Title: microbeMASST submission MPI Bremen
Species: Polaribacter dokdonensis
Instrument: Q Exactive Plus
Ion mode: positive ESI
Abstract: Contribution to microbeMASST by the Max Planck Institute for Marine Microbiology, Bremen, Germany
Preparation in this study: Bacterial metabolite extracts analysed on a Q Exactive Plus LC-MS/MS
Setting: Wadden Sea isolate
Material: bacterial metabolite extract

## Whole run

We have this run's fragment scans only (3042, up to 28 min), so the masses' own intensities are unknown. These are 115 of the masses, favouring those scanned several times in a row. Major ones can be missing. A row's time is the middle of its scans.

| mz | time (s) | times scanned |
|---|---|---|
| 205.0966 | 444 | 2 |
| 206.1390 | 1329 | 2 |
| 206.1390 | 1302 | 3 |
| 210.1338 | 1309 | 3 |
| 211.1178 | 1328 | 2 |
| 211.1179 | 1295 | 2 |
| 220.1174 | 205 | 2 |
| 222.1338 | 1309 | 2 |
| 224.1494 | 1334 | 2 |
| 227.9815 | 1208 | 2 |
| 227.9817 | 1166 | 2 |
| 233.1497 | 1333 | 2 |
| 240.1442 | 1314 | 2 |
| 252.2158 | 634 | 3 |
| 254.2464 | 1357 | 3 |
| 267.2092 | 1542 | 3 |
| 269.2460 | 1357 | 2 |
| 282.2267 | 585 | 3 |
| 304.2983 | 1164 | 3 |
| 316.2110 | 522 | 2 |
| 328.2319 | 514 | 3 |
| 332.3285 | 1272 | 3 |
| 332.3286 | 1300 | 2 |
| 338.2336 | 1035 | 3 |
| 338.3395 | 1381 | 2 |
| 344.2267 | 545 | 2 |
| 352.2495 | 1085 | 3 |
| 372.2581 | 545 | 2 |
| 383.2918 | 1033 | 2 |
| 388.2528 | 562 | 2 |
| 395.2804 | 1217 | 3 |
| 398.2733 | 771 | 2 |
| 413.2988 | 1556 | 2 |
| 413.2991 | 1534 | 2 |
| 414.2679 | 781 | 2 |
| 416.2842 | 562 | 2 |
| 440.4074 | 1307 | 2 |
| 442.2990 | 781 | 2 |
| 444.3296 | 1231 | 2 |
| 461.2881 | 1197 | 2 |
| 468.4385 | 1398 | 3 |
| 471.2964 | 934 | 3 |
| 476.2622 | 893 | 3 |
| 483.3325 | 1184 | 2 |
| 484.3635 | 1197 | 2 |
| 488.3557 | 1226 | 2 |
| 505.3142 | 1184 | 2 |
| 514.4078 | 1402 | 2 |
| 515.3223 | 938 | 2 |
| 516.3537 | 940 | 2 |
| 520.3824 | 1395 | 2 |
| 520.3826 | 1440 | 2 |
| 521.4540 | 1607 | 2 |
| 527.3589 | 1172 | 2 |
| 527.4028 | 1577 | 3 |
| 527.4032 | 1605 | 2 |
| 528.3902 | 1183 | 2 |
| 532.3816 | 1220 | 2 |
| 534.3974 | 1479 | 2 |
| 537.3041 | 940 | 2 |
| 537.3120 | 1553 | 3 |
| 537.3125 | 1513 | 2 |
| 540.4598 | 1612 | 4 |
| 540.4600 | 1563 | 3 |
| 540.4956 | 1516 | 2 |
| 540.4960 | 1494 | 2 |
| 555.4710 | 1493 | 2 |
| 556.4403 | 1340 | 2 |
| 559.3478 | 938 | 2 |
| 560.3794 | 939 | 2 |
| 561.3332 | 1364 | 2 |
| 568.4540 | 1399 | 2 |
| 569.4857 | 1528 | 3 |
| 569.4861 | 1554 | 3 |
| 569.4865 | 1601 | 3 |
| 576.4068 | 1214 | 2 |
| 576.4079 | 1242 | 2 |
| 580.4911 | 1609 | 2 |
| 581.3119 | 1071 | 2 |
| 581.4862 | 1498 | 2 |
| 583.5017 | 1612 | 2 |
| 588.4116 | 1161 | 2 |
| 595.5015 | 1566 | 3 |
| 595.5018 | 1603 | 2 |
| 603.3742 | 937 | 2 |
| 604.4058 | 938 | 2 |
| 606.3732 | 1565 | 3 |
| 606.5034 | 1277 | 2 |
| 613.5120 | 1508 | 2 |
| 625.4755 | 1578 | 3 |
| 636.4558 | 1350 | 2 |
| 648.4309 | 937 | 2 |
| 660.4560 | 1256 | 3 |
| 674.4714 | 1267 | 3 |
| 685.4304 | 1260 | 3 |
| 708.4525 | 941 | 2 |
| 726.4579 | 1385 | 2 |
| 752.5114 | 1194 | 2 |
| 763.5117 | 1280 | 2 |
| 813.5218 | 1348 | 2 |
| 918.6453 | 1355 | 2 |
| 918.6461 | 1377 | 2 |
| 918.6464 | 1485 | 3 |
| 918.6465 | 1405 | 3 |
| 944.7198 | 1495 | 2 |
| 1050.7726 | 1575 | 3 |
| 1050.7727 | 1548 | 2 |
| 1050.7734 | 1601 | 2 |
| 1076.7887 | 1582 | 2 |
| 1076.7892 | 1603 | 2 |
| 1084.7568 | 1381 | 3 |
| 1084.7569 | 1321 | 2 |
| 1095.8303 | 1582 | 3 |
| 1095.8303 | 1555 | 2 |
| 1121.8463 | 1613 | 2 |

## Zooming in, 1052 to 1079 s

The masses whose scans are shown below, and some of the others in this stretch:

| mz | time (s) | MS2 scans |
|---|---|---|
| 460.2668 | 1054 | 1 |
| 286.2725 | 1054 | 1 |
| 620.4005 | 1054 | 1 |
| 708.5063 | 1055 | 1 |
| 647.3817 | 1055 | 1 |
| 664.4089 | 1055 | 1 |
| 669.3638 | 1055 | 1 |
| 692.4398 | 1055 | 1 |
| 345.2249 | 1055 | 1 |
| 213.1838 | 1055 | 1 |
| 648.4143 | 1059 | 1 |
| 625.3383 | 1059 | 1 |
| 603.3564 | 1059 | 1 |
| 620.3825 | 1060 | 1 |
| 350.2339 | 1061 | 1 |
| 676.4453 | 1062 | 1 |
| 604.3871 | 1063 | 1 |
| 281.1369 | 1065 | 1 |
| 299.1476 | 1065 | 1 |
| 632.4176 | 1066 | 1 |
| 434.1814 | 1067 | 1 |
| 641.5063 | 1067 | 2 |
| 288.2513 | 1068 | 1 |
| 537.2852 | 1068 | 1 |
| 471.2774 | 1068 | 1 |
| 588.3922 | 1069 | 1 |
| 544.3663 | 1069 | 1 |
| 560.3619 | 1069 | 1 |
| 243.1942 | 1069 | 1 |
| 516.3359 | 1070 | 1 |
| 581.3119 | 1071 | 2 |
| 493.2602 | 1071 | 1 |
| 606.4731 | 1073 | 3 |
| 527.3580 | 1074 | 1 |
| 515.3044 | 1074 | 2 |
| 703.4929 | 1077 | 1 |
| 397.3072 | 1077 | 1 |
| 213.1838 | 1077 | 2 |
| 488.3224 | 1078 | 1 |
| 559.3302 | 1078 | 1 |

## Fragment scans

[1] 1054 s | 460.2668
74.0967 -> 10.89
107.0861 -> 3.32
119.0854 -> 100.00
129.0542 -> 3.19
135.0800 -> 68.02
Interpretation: Ion formula probably C26H38NO6+. A better scan would help confirm this.
Peaks:
- 74.0967: C4H12N+
- 119.0854: C9H11+
- 135.0800: C9H11O+

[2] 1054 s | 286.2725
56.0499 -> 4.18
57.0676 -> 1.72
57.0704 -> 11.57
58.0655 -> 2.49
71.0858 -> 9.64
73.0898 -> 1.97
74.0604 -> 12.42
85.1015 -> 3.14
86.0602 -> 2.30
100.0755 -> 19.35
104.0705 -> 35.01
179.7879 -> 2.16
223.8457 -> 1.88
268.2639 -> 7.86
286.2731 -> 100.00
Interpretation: C17H36NO2+; most likely C17H35NO2 as [M+H]+. No structure assigned.
Candidates for C17H35NO2 [M+H]+, with the chance of each:
- 4-oxido-4-tridecylmorpholin-4-ium, CCCCCCCCCCCCC[N+]1([O-])CCOCC1: 10%
- other: 90%
Peaks:
- 56.0499: C3H6N+
- 57.0704: C4H9+
- 58.0655: C3H8N+
- 71.0858: C5H11+
- 74.0604: C3H8NO+
- 85.1015: C6H13+
- 86.0602: C4H8NO+
- 100.0755: C5H10NO+
- 104.0705: C4H10NO2+
- 268.2639: C17H34NO+
- 286.2731: C17H36NO2+ (precursor)

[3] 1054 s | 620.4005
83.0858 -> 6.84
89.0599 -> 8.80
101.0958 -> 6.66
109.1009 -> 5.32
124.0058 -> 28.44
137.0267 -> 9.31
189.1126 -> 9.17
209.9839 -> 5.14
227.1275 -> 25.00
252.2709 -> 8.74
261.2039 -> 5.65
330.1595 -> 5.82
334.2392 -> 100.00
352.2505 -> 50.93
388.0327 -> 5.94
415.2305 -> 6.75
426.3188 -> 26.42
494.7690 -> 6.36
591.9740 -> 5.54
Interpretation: Small ions: 109.1009 C8H13+, 101.0958 C6H13O+, 89.0599 C4H9O2+, 83.0858 C6H11+.

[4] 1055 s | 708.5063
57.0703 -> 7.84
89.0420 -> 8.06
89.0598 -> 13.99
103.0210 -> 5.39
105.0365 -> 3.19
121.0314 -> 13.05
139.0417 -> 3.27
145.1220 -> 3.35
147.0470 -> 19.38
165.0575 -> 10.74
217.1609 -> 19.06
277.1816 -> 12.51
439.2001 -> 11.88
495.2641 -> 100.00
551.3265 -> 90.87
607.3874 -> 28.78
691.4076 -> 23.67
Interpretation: Small ions: 89.0598 C4H9O2+, 57.0703 C4H9+.

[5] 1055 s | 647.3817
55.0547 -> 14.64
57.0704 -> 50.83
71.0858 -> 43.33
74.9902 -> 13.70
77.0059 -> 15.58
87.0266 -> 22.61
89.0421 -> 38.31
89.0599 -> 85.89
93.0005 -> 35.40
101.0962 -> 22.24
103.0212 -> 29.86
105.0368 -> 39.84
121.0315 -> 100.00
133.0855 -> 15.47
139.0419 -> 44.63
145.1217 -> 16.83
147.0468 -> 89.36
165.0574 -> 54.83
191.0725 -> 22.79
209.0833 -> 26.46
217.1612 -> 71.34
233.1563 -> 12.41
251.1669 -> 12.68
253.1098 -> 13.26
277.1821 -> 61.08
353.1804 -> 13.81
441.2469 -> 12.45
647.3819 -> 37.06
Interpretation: Small ions: 133.0855 C6H13O3+, 101.0962 C6H13O+, 89.0599 C4H9O2+, 71.0858 C5H11+, 57.0704 C4H9+, 55.0547 C4H7+. Possible markers: 133.0855 (polyethylene glycol unit), 89.0599 (polyethylene glycol unit).

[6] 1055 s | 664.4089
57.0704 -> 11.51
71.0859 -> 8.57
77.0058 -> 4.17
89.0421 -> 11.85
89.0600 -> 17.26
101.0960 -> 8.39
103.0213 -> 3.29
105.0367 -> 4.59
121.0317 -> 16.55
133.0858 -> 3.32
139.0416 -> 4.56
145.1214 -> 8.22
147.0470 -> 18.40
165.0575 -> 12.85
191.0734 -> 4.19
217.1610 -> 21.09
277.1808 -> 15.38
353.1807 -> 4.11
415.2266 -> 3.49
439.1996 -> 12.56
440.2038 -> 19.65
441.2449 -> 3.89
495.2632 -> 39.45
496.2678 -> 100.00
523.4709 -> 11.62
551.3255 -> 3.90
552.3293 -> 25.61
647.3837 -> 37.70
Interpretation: Losses from the precursor: NH3 to 647.3837. Small ions: 101.0960 C6H13O+, 89.0600 C4H9O2+, 71.0859 C5H11+, 57.0704 C4H9+. Possible markers: 89.0600 (polyethylene glycol unit).

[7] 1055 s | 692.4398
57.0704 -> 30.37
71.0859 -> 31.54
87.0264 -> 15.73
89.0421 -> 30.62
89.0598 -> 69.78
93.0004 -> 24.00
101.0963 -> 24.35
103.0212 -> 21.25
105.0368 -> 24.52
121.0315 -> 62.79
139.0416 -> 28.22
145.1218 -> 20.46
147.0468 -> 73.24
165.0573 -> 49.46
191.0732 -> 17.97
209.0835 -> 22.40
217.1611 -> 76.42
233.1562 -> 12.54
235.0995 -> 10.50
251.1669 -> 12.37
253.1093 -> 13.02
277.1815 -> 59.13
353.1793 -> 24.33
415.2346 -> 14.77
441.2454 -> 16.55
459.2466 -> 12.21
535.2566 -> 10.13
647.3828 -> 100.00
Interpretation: Small ions: 145.1218 C8H17O2+, 101.0963 C6H13O+, 89.0598 C4H9O2+, 71.0859 C5H11+, 57.0704 C4H9+. Possible markers: 89.0598 (polyethylene glycol unit).

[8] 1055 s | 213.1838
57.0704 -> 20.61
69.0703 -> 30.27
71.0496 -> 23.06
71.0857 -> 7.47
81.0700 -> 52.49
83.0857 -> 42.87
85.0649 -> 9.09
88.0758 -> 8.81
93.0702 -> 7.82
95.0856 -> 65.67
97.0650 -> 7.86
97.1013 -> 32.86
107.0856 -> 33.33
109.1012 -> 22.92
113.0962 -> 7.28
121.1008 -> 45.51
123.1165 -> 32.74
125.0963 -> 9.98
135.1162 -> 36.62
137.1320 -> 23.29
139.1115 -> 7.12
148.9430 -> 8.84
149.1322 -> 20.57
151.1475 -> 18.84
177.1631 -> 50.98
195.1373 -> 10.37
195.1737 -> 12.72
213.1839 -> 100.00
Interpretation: C13H25O2+; most likely C13H24O2 as [M+H]+. No structure assigned.
Peaks:
- 57.0704: C4H9+
- 69.0703: C5H9+
- 71.0496: C4H7O+
- 71.0857: C5H11+
- 81.0700: C6H9+
- 83.0857: C6H11+
- 85.0649: C5H9O+
- 93.0702: C7H9+
- 95.0856: C7H11+
- 97.0650: C6H9O+
- 97.1013: C7H13+
- 107.0856: C8H11+
- 109.1012: C8H13+
- 113.0962: C7H13O+
- 123.1165: C9H15+
- 125.0963: C8H13O+
- 135.1162: C10H15+
- 137.1320: C10H17+
- 139.1115: C9H15O+
- 149.1322: C11H17+
- 151.1475: C11H19+
- 177.1631: C13H21+
- 195.1737: C13H23O+
- 213.1839: C13H25O2+ (precursor)

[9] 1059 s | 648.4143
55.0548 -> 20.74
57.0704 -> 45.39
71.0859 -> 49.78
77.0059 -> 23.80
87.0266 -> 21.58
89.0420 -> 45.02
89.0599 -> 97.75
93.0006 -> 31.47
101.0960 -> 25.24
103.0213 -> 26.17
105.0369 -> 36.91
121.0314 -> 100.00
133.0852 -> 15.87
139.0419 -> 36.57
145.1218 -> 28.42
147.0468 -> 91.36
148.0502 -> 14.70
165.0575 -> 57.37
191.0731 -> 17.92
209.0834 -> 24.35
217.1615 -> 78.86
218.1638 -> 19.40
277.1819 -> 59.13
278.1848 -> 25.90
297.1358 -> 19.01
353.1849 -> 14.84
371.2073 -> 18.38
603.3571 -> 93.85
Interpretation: Ion formula probably C30H66NO9S2+.
Peaks:
- 55.0548: C4H7+
- 57.0704: C4H9+
- 71.0859: C5H11+
- 77.0059: C2H5OS+
- 87.0266: C4H7S+
- 89.0420: C4H9S+
- 89.0599: C4H9O2+
- 93.0006: C2H5O2S+
- 101.0960: C6H13O+
- 103.0213: C4H7OS+
- 105.0369: C4H9OS+
- 121.0314: C4H9O2S+
- 133.0852: C6H13O3+
- 139.0419: C4H11O3S+
- 145.1218: C8H17O2+
- 147.0468: C6H11O2S+
- 165.0575: C6H13O3S+
- 191.0731: C8H15O3S+
- 209.0834: C8H17O4S+
- 217.1615: C12H25OS+
- 297.1358: C12H25O6S+
- 603.3571: C28H59O9S2+

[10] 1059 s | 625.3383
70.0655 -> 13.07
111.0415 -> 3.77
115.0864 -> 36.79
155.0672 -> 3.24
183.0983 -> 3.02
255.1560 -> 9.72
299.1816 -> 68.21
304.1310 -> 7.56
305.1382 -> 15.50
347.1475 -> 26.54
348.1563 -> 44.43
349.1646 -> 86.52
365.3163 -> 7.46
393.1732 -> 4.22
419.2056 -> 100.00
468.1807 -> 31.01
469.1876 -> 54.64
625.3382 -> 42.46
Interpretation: Small ions: 115.0864 C5H11N2O+, 70.0655 C4H8N+.

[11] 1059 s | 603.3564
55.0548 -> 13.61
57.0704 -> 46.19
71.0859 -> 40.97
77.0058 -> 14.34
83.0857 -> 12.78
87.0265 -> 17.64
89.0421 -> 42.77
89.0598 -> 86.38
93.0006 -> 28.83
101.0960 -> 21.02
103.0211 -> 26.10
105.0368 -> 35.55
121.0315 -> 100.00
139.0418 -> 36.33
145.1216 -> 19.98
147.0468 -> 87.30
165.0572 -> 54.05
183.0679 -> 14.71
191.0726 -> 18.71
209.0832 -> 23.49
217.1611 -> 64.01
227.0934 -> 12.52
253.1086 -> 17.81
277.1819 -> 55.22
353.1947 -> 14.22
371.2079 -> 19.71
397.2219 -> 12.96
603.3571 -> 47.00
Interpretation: Small ions: 101.0960 C6H13O+, 89.0598 C4H9O2+, 83.0857 C6H11+, 71.0859 C5H11+, 57.0704 C4H9+, 55.0548 C4H7+. Possible markers: 89.0598 (polyethylene glycol unit).

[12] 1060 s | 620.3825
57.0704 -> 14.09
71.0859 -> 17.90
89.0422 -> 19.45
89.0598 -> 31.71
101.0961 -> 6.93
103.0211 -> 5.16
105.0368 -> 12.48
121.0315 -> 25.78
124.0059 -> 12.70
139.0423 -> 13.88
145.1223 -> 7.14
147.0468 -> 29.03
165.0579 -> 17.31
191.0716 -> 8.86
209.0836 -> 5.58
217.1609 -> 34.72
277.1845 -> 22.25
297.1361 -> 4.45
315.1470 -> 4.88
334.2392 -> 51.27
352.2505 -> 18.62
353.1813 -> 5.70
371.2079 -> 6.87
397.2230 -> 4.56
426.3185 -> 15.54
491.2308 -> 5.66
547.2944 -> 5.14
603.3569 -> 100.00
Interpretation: Losses from the precursor: NH3 to 603.3569. Small ions: 145.1223 C8H17O2+, 101.0961 C6H13O+, 89.0598 C4H9O2+, 71.0859 C5H11+, 57.0704 C4H9+. Possible markers: 89.0598 (polyethylene glycol unit).

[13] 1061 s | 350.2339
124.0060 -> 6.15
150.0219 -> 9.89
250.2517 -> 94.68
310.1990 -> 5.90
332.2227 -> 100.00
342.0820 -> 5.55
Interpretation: Composition C17H36NO4S+; not identified further. May be an in-source fragment.

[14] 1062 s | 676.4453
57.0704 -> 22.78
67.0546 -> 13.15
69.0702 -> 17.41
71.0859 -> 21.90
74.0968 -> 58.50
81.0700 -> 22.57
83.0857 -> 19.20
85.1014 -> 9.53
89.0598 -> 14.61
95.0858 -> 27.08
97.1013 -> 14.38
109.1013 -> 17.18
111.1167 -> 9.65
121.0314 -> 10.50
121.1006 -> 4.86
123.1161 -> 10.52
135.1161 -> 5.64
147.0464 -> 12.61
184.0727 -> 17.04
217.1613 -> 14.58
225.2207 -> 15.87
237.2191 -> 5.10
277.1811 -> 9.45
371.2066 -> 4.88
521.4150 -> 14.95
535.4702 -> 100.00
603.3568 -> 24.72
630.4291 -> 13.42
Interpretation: Small ions: 135.1161 C10H15+, 123.1161 C9H15+, 111.1167 C8H15+, 109.1013 C8H13+, 97.1013 C7H13+, 95.0858 C7H11+, 89.0598 C4H9O2+, 85.1014 C6H13+, 83.0857 C6H11+, 81.0700 C6H9+, 74.0968 C4H12N+, 71.0859 C5H11+, 69.0702 C5H9+, 67.0546 C5H7+, 57.0704 C4H9+.

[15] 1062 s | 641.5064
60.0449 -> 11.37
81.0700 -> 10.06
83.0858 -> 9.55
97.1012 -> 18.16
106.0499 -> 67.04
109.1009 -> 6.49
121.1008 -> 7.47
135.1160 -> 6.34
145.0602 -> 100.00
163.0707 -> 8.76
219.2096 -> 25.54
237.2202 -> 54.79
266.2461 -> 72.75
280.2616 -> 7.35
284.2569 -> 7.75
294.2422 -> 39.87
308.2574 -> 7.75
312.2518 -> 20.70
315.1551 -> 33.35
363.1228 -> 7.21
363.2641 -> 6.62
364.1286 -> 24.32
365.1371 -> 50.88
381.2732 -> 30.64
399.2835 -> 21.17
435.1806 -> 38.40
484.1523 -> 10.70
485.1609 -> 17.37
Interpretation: C36H69N2O7+; most likely C36H68N2O7 as [M+H]+. No structure assigned. Likely class: Carboxylic acids and derivatives.
Candidates for C36H68N2O7 [M+H]+, with the chance of each:
- CC(C)CCCCCCCCCCCC(=O)OC(CCCCCCCCCCC(C)C)CC(=O)NCC(=O)NC(CO)C(=O)O: 10%
- Topostin D (D640), CCCCCCCCCCCCCC(CC(=O)NCC(=O)NC(CO)C(=O)O)OC(=O)CCCCCCCCCCCC(C)C: 8%
- other: 82%
Peaks:
- 60.0449: C2H6NO+
- 81.0700: C6H9+
- 83.0858: C6H11+
- 97.1012: C7H13+
- 106.0499: C3H8NO3+
- 109.1009: C8H13+
- 121.1008: C9H13+
- 135.1160: C10H15+
- 145.0602: C5H9N2O3+
- 163.0707: C5H11N2O4+
- 219.2096: C16H27+
- 237.2202: C16H29O+
- 284.2569: C17H34NO2+
- 294.2422: C18H32NO2+
- 308.2574: C19H34NO2+
- 312.2518: C18H34NO3+
- 315.1551: C14H23N2O6+
- 381.2732: C21H37N2O4+
- 399.2835: C21H39N2O5+

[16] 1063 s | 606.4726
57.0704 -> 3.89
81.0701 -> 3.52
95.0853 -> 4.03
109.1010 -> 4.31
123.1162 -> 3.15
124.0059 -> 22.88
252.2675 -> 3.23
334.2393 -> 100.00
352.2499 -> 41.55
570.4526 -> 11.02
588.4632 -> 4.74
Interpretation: C33H68NO6S+; most likely C33H67NO6S as [M+H]+. No structure assigned. Likely class: Fatty Acyls.
Candidates for C33H67NO6S [M+H]+, with the chance of each:
- CC(C)CCCCCCCCCCCC(O)C(=O)NC(CS(=O)(=O)O)C(O)CCCCCCCCCCCC(C)C (in silico): 7%
- CCCCCCCCCCCCCCC(O)C(=O)NC(CS(=O)(=O)O)C(O)CCCCCCCCCCCCCC: 4%
- other: 89%
Peaks:
- 95.0853: C7H11+
- 109.1010: C8H13+
- 124.0059: C2H6NO3S+
- 334.2393: C17H36NO3S+
- 352.2499: C17H38NO4S+
- 570.4526: C33H64NO4S+
- 588.4632: C33H66NO5S+

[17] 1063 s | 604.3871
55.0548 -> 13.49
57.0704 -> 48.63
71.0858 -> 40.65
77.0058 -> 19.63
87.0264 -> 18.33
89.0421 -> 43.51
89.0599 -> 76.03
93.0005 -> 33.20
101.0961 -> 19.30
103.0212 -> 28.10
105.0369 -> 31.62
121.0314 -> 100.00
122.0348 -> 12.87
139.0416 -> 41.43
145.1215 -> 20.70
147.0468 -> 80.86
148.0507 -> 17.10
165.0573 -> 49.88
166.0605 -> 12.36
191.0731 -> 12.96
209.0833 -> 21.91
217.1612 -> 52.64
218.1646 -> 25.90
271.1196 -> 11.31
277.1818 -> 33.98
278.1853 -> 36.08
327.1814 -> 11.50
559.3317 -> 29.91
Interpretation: Ion formula probably C27H58NO13+. The call may need more than this one scan.

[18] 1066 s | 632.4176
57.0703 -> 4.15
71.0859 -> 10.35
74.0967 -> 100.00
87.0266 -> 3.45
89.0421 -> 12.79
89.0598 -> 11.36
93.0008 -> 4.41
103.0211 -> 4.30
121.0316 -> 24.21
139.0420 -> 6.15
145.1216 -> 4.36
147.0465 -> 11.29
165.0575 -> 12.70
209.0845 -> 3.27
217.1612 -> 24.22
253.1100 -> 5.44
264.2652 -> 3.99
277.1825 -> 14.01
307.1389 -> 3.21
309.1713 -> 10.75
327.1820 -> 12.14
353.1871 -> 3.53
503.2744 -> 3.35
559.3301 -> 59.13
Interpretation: Small ions: 89.0598 C4H9O2+, 74.0967 C4H12N+, 71.0859 C5H11+.

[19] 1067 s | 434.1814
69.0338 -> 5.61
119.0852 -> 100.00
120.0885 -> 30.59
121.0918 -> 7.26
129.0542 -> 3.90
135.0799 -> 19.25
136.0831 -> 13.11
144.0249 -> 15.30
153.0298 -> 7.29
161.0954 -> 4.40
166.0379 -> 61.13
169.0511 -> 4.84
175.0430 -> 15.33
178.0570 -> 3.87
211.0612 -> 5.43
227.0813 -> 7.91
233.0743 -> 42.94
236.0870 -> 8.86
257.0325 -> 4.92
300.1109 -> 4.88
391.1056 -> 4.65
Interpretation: Small ions: 153.0298 C6H5N2O3+, 135.0799 C9H11O+, 119.0852 C9H11+, 69.0338 C4H5O+.

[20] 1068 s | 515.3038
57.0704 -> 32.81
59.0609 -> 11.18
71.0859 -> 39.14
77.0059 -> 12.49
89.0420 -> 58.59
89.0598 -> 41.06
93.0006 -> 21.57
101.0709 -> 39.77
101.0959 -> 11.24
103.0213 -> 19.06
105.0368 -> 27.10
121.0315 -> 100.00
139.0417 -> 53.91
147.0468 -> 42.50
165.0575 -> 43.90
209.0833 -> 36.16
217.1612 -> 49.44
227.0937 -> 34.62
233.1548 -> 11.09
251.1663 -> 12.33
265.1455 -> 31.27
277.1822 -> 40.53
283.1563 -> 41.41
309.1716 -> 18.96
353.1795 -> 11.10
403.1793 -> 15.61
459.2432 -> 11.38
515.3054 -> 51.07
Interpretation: Losses from the precursor: C4H8 to 459.2432. Small ions: 101.0959 C6H13O+, 101.0709 C4H9N2O+, 89.0598 C4H9O2+, 71.0859 C5H11+, 59.0609 C2H7N2+, 57.0704 C4H9+. Possible markers: 89.0598 (polyethylene glycol unit).

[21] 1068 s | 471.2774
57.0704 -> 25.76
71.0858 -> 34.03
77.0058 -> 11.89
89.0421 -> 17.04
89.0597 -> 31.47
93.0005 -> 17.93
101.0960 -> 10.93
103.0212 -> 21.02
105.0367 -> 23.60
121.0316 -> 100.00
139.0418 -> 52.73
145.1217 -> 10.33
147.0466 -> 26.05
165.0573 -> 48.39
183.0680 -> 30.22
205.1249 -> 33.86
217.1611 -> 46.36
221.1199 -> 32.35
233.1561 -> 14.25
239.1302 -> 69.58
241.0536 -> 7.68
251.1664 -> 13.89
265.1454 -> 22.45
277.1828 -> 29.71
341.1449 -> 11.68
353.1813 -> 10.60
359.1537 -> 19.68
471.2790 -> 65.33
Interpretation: Small ions: 101.0960 C6H13O+, 89.0597 C4H9O2+, 71.0858 C5H11+, 57.0704 C4H9+. Possible markers: 89.0597 (polyethylene glycol unit).

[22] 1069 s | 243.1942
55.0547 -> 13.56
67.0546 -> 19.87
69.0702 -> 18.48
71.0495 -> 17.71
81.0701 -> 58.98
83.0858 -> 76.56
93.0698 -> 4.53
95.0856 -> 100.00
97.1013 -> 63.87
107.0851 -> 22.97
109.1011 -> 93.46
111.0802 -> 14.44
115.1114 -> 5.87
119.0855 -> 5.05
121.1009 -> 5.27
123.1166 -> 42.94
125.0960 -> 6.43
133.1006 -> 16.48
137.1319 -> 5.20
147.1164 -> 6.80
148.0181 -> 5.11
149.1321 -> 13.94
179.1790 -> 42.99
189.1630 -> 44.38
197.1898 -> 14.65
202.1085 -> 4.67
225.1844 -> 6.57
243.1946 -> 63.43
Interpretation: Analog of FA 18:2;O; mass difference -54.0470, -C4H6. 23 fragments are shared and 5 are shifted. Ion C14H27O3+, neutral C14H26O3. The formula is firmer than the structure.
Peaks:
- 55.0547: C4H7+
- 67.0546: C5H7+
- 69.0702: C5H9+
- 71.0495: C4H7O+
- 81.0701: C6H9+
- 83.0858: C6H11+
- 93.0698: C7H9+
- 95.0856: C7H11+
- 97.1013: C7H13+
- 107.0851: C8H11+
- 109.1011: C8H13+
- 111.0802: C7H11O+
- 119.0855: C9H11+
- 121.1009: C9H13+
- 123.1166: C9H15+
- 125.0960: C8H13O+
- 133.1006: C10H13+
- 137.1319: C10H17+
- 147.1164: C11H15+
- 149.1321: C11H17+
- 189.1630: C14H21+
- 225.1844: C14H25O2+
- 243.1946: C14H27O3+ (precursor)

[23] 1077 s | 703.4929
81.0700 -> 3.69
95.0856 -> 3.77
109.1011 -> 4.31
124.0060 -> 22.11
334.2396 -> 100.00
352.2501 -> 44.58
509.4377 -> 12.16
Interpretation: Ion formula probably C34H75N2O8S2+. This ion alone may not settle the call.

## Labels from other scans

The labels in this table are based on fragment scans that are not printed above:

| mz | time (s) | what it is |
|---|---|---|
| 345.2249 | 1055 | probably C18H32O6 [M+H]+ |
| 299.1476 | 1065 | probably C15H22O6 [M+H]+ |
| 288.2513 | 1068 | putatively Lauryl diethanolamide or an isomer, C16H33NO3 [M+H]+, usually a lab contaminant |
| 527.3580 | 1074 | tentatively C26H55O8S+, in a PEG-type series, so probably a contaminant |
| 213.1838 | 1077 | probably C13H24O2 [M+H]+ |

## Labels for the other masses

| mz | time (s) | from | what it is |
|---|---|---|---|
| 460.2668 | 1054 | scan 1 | tentatively C26H38NO6+ |
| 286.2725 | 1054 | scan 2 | probably C17H35NO2 [M+H]+ |
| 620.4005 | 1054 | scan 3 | unknown |
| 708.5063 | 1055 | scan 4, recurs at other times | unknown (perhaps background, or a peak's tail) |
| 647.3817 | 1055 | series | probably an ethoxylated polymer, one of a series with steps of C2H4O |
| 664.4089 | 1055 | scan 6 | unknown |
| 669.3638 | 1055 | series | probably an ethoxylated polymer, one of a series with steps of C2H4O |
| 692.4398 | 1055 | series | probably an ethoxylated polymer, one of a series with steps of C2H4O |
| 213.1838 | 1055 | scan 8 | probably C13H24O2 [M+H]+ |
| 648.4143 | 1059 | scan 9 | tentatively C30H66NO9S2+, in a PEG-type series, so probably a contaminant |
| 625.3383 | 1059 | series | probably an ethoxylated polymer, one of a series with steps of C2H4O |
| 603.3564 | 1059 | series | probably an ethoxylated polymer, one of a series with steps of C2H4O |
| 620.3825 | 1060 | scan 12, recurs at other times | unknown (perhaps background, or a peak's tail) |
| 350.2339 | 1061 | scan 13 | probably C17H36NO4S+ |
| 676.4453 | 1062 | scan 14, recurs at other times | unknown (perhaps background, or a peak's tail) |
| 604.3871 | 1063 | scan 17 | tentatively C27H58NO13+, in a PEG-type series, so probably a contaminant |
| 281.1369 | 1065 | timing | probably [M+H-H2O]+ of the molecule that gives 299.1476 (C15H22O6) |
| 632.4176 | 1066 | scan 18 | unknown |
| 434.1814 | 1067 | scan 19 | unknown |
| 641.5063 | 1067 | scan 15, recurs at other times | probably C36H68N2O7 [M+H]+ (perhaps background, or a peak's tail) |
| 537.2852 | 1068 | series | probably an ethoxylated polymer, one of a series with steps of C2H4O |
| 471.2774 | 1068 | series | probably an ethoxylated polymer, one of a series with steps of C2H4O |
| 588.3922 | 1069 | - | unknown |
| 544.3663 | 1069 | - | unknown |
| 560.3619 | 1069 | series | probably an ethoxylated polymer, one of a series with steps of C2H4O |
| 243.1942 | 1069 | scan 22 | C14H27O3+ |
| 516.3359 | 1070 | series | probably an ethoxylated polymer, one of a series with steps of C2H4O |
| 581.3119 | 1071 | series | probably an ethoxylated polymer, one of a series with steps of C2H4O |
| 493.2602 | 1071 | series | probably an ethoxylated polymer, one of a series with steps of C2H4O |
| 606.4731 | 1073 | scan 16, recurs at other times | probably C33H67NO6S [M+H]+ (perhaps background, or a peak's tail) |
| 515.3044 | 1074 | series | probably an ethoxylated polymer, one of a series with steps of C2H4O |
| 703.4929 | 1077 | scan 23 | tentatively C34H75N2O8S2+ |
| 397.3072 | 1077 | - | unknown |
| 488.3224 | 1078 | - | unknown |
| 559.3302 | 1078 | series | probably an ethoxylated polymer, one of a series with steps of C2H4O |

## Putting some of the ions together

- At 1065 s, 2 masses probably come from one molecule, C15H22O6: 299.1476 [M+H]+ and 281.1369 [M+H-H2O]+.